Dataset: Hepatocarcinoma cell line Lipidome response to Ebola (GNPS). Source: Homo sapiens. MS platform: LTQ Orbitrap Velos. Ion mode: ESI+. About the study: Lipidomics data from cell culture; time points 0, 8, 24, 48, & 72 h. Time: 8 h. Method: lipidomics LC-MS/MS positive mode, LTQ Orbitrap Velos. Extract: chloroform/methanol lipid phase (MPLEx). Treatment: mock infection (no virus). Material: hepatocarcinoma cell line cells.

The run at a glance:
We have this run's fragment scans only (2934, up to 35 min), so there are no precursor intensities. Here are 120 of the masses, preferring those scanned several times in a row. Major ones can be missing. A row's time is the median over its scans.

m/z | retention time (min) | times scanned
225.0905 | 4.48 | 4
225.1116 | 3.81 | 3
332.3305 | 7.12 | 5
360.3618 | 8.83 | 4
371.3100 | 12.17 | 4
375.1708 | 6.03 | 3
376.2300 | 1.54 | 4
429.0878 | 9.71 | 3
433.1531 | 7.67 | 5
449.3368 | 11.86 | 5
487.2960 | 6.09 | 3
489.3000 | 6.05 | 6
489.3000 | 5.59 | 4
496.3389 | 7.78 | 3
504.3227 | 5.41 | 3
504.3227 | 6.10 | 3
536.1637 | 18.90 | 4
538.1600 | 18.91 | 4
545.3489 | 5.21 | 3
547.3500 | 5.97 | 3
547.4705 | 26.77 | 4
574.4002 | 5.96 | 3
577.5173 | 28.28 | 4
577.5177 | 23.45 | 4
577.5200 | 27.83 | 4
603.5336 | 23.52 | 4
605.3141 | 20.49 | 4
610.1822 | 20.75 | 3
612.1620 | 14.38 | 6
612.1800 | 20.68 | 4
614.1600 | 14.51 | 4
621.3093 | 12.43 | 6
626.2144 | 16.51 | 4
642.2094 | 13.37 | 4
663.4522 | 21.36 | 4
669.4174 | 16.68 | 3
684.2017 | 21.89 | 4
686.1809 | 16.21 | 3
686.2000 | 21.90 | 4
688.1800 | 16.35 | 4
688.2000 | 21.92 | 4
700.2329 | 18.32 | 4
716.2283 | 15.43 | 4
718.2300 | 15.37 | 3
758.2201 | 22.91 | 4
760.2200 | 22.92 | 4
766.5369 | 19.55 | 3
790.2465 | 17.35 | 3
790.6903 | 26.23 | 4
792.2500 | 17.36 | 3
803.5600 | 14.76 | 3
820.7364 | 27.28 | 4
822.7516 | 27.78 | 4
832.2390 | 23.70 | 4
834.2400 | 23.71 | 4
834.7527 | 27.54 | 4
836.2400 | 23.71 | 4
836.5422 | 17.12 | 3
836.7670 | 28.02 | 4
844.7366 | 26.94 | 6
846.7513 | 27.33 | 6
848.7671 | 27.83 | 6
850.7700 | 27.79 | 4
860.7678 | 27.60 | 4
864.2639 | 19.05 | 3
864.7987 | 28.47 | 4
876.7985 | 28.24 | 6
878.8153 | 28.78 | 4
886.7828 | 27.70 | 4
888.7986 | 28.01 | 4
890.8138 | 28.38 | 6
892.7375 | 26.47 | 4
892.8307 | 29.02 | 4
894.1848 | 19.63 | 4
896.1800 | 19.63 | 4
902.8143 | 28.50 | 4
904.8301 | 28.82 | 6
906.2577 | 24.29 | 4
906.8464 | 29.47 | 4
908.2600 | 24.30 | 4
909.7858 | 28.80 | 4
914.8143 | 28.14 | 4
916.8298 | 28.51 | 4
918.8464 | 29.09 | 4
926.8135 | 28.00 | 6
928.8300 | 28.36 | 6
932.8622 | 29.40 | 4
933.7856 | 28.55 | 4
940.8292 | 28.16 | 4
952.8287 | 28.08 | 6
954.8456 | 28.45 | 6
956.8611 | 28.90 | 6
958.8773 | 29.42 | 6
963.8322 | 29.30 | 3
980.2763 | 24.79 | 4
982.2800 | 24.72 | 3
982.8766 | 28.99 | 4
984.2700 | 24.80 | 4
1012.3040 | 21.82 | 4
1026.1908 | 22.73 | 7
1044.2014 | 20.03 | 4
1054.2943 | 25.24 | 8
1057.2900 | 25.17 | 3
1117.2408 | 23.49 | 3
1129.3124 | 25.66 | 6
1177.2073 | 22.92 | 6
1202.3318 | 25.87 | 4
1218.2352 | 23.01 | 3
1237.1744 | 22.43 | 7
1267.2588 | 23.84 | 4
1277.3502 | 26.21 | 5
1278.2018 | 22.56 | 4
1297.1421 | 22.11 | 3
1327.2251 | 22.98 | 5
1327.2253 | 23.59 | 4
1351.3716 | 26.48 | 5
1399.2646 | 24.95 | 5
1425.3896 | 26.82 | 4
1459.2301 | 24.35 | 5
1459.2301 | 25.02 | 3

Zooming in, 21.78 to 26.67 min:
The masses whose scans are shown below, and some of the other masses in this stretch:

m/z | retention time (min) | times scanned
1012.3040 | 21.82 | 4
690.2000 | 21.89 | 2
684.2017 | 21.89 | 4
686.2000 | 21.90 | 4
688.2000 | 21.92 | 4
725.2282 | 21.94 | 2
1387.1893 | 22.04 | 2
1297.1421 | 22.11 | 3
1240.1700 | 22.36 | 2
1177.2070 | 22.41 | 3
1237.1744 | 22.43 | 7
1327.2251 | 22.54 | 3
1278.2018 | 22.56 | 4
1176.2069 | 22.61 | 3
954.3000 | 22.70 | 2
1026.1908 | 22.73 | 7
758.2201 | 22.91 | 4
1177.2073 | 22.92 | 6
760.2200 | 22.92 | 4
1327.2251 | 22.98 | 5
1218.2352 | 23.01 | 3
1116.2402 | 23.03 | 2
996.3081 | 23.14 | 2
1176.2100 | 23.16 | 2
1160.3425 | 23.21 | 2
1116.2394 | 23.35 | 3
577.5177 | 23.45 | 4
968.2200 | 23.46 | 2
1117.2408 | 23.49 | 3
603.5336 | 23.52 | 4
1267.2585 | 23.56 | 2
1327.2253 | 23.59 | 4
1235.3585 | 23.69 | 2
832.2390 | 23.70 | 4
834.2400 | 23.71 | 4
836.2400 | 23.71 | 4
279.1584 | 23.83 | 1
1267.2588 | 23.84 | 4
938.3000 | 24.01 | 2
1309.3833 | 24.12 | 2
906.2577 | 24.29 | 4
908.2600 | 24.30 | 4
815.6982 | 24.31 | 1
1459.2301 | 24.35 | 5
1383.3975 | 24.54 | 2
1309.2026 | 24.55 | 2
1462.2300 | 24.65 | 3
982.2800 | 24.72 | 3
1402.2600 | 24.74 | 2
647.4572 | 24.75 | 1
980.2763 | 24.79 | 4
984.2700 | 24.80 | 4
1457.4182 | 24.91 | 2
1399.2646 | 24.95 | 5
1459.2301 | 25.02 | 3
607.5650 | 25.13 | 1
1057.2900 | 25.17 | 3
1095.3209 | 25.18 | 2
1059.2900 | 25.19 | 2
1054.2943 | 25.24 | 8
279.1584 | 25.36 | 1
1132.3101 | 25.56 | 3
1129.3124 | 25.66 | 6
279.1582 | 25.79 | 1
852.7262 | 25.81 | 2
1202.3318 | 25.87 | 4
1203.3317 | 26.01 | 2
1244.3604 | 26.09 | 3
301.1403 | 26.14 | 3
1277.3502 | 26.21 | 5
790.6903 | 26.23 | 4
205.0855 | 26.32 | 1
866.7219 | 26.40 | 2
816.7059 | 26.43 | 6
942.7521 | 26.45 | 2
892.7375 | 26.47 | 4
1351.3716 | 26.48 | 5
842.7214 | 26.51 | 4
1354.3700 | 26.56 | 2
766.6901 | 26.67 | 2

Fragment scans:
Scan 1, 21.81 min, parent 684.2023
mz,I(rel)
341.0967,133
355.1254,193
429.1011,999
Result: Reads as siloxane background ion. A better scan would help confirm this. (p = 0.93)

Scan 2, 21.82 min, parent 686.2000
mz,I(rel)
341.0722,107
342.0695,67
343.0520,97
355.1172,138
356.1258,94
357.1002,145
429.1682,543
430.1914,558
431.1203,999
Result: Reads as siloxane background ion. A better scan would help confirm this. (p = 0.93)

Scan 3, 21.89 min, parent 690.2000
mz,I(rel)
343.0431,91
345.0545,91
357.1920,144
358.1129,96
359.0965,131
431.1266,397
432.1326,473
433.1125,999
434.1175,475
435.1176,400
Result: Unassigned.

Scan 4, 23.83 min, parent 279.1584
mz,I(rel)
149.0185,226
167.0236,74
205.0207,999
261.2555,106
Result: The ion is C16H23O4+. A better scan would help confirm this. Some main peaks are unassigned, so the spectrum may be mixed.

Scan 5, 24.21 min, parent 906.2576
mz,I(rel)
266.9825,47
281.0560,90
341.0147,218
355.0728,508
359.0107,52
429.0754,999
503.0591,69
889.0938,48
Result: Reads as siloxane background ion. A better scan would help confirm this. (p = 0.93)

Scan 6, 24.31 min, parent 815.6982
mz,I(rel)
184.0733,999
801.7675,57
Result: [M+H]+ of SM 42:1;O2, C47H95N2O6P (rule-based lipid annotation). Sum composition; the individual chains are not resolved.
Fragment ions: 184.0733: C5H15NO4P+

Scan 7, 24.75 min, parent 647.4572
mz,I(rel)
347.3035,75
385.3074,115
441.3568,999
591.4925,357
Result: The ion is C42H64O3P+. A better scan would help confirm this.

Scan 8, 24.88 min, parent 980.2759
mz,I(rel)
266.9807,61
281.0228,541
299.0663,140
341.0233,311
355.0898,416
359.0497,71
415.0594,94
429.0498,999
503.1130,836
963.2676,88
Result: Reads as siloxane background ion. A better scan would help confirm this. (p = 0.93)

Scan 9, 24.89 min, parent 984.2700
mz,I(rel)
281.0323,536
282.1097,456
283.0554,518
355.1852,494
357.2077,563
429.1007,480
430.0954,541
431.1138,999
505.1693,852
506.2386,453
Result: Reads as siloxane background ion. A better scan would help confirm this. (p = 0.93)

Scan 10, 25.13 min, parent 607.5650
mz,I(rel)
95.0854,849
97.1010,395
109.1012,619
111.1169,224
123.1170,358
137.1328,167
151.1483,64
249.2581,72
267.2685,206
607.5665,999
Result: The ion is C39H75O4+. (p = 1.00). Class: Glycerolipids.
Fragment ions: 607.5665: C39H75O4+ precursor | 267.2685: C18H35O+ | 249.2581: C18H33+ | 151.1483: C11H19+ | 137.1328: C10H17+ | 123.1170: C9H15+ | 111.1169: C8H15+ | 109.1012: C8H13+ | 97.1010: C7H13+ | 95.0854: C7H11+

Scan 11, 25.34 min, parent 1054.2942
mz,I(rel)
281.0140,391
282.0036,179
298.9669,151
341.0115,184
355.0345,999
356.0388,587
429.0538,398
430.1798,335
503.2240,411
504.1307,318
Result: Reads as siloxane background ion. A better scan would help confirm this. (p = 0.93)

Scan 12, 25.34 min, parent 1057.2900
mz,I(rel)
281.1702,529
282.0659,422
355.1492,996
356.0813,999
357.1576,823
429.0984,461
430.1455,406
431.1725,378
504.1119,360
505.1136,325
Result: Reads as siloxane background ion. A better scan would help confirm this. (p = 0.91)

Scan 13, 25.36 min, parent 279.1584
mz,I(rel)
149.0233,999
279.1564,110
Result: Likely formula C16H22O4 ([M+H]+, ion C16H23O4+). (p = 0.88). Class: Benzene and substituted derivatives. A better scan would help confirm this.
Fragment ions: 279.1564: C16H23O4+ precursor | 149.0233: C8H5O3+ loss of C8H18O
Structure candidates for C16H22O4 [M+H]+, most likely first: Diisobutyl phthalate, CC(C)COC(=O)c1ccccc1C(=O)OCC(C)C 27% | Dibutyl phthalate, CCCCOC(=O)c1ccccc1C(=O)OCCCC 7% | Octyl hydrogen phthalate, CCCCCCCCOC(=O)c1ccccc1C(=O)O 6% | none of these 60%

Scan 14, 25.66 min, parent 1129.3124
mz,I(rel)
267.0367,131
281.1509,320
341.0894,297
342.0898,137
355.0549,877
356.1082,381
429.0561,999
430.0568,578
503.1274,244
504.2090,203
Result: Reads as siloxane background ion. A better scan would help confirm this. (p = 0.93)

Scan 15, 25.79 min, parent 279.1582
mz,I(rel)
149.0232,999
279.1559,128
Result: Likely formula C16H22O4 ([M+H]+, ion C16H23O4+). (p = 0.81). Class: Benzene and substituted derivatives.
Fragment ions: 279.1559: C16H23O4+ precursor | 149.0232: C8H5O3+ loss of C8H18O
Structure candidates for C16H22O4 [M+H]+, most likely first: Octyl hydrogen phthalate, CCCCCCCCOC(=O)c1ccccc1C(=O)O 26% | Diisobutyl phthalate, CC(C)COC(=O)c1ccccc1C(=O)OCC(C)C 7% | Dibutyl phthalate, CCCCOC(=O)c1ccccc1C(=O)OCCCC 7% | none of these 60%

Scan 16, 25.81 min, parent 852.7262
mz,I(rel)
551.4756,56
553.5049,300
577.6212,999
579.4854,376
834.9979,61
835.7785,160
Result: The ion is C51H98NO8+. A better scan would help confirm this.

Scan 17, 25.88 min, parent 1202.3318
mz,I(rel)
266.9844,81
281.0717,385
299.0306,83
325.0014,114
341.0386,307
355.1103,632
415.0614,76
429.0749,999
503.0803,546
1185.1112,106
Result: Reads as siloxane background ion. A better scan would help confirm this. (p = 0.93)

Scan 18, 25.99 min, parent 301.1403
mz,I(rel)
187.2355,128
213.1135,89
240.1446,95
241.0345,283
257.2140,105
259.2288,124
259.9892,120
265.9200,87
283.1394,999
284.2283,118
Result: Best ion formula, uncertain: C16H22NaO4+. A better scan would help confirm this. Some main peaks are unassigned, so the spectrum may be mixed.

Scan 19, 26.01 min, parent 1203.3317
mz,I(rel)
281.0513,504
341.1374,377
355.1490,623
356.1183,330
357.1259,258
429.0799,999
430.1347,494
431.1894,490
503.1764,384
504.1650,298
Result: Reads as siloxane background ion. A better scan would help confirm this. (p = 0.93)

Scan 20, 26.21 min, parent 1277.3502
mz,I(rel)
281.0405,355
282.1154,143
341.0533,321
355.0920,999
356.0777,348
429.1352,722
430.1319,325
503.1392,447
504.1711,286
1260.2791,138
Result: Reads as siloxane background ion. A better scan would help confirm this. (p = 0.93)

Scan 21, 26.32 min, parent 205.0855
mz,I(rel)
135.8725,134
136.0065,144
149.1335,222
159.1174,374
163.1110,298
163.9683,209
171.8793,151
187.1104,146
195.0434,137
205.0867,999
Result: Best ion formula, uncertain: C12H13O3+. A better scan would help confirm this.

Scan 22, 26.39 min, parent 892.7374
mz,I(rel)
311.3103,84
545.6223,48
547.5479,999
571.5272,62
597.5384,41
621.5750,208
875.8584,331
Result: The ion is C57H98NO6+. A better scan would help confirm this.

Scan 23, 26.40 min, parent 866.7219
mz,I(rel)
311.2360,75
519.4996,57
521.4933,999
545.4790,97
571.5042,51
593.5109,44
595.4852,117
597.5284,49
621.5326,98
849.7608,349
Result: Best ion formula, uncertain: C55H96NO6+.
Fragment ions: 545.4790: C32H65O6+ | 521.4933: C34H65O3+ | 311.2360: C22H31O+

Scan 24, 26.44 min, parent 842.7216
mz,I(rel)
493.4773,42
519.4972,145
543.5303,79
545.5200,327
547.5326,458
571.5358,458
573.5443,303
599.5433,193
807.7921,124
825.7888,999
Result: Best ion formula, uncertain: C53H96NO6+.

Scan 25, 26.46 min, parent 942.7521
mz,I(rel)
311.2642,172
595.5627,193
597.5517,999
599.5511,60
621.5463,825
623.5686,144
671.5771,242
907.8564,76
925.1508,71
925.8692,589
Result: Best ion formula, uncertain: C61H100NO6+.

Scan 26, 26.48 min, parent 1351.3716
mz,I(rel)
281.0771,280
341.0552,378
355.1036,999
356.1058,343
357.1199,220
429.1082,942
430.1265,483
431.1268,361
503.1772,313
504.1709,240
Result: Reads as siloxane background ion. A better scan would help confirm this. (p = 0.93)

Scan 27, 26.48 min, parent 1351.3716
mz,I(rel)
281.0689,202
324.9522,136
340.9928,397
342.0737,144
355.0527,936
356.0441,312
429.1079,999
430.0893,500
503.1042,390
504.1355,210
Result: Reads as siloxane background ion. A better scan would help confirm this. (p = 0.93)

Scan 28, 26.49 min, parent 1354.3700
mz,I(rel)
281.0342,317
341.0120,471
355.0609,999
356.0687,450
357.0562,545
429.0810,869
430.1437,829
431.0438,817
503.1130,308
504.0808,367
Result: Reads as siloxane background ion. A better scan would help confirm this. (p = 0.93)

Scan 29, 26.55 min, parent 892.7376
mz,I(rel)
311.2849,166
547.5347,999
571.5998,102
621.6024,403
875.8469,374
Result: The ion is C57H98NO6+. A better scan would help confirm this.

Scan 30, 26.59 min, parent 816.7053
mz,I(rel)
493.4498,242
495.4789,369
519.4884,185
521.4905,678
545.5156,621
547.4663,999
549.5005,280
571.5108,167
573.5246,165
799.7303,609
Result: Best ion formula, uncertain: C51H94NO6+.

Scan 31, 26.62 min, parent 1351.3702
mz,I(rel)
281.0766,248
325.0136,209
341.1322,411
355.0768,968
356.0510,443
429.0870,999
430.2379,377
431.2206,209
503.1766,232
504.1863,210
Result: Reads as siloxane background ion. A better scan would help confirm this. (p = 0.93)

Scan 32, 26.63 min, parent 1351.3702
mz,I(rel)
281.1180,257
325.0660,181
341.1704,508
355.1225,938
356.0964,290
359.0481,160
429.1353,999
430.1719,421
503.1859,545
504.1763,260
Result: Reads as siloxane background ion. A better scan would help confirm this. (p = 0.93)

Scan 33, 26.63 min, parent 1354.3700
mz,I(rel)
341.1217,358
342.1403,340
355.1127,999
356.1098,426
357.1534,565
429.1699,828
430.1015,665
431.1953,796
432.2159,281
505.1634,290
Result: Reads as siloxane background ion. A better scan would help confirm this. (p = 0.92)

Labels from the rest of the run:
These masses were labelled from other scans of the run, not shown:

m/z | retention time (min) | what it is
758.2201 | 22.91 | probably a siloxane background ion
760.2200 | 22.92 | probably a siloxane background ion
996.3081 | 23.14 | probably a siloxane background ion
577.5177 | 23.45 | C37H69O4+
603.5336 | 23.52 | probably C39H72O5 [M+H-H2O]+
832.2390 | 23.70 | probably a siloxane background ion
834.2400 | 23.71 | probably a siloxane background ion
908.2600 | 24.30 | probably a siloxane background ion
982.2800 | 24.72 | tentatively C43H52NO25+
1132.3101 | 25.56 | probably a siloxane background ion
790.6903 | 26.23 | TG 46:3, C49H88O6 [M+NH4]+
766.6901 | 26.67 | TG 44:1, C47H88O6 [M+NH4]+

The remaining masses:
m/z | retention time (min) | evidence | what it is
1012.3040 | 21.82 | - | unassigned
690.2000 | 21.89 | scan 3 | unassigned
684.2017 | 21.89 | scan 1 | probably a siloxane background ion
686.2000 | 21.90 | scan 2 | probably a siloxane background ion
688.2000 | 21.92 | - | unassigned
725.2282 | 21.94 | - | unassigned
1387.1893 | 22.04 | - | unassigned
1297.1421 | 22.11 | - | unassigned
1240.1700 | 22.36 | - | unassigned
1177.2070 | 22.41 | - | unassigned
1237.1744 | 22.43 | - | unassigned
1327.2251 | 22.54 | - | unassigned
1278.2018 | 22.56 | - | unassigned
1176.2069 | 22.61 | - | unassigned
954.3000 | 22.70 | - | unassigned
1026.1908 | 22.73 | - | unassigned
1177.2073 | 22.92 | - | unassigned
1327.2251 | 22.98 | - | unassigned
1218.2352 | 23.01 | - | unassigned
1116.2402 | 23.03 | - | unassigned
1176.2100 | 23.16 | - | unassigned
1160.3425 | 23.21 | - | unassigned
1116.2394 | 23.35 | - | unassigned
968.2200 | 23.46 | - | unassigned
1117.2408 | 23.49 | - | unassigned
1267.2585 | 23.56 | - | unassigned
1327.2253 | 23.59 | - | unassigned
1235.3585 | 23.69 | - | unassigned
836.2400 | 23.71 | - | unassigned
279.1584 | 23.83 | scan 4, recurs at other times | probably C16H23O4+ (the spectrum may be mixed) (perhaps background, or a peak's tail)
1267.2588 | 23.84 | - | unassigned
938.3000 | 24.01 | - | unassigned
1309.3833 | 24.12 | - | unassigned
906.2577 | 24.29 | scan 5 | probably a siloxane background ion
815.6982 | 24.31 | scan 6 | SM 42:1;O2, C47H95N2O6P [M+H]+
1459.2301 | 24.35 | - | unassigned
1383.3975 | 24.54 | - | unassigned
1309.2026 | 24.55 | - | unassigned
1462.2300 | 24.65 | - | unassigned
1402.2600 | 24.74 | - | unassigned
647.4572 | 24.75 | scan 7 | probably C42H64O3P+
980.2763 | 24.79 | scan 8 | probably a siloxane background ion
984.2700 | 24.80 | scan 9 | probably a siloxane background ion
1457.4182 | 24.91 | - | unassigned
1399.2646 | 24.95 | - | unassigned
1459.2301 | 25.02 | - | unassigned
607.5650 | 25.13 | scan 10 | C39H75O4+
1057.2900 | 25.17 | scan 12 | probably a siloxane background ion
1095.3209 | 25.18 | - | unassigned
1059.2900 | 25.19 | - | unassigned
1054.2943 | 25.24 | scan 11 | probably a siloxane background ion
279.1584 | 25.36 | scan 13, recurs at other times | probably C16H22O4 [M+H]+ (perhaps background, or a peak's tail)
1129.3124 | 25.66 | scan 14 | probably a siloxane background ion
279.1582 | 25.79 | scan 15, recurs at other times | probably C16H22O4 [M+H]+ (perhaps background, or a peak's tail)
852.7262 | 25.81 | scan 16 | probably C51H98NO8+
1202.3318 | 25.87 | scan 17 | probably a siloxane background ion
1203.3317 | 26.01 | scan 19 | probably a siloxane background ion
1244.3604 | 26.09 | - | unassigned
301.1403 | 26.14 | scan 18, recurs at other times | tentatively C16H22NaO4+ (the spectrum may be mixed) (perhaps background, or a peak's tail)
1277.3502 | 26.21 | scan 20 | probably a siloxane background ion
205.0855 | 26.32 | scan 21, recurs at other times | tentatively C12H13O3+ (perhaps background, or a peak's tail)
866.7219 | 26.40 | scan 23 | tentatively C55H96NO6+
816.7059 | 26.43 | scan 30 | tentatively C51H94NO6+
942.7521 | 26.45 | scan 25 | tentatively C61H100NO6+
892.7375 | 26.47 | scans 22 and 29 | probably C57H98NO6+
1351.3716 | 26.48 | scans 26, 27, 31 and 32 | probably a siloxane background ion
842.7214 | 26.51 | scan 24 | tentatively C53H96NO6+
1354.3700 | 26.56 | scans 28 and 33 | probably a siloxane background ion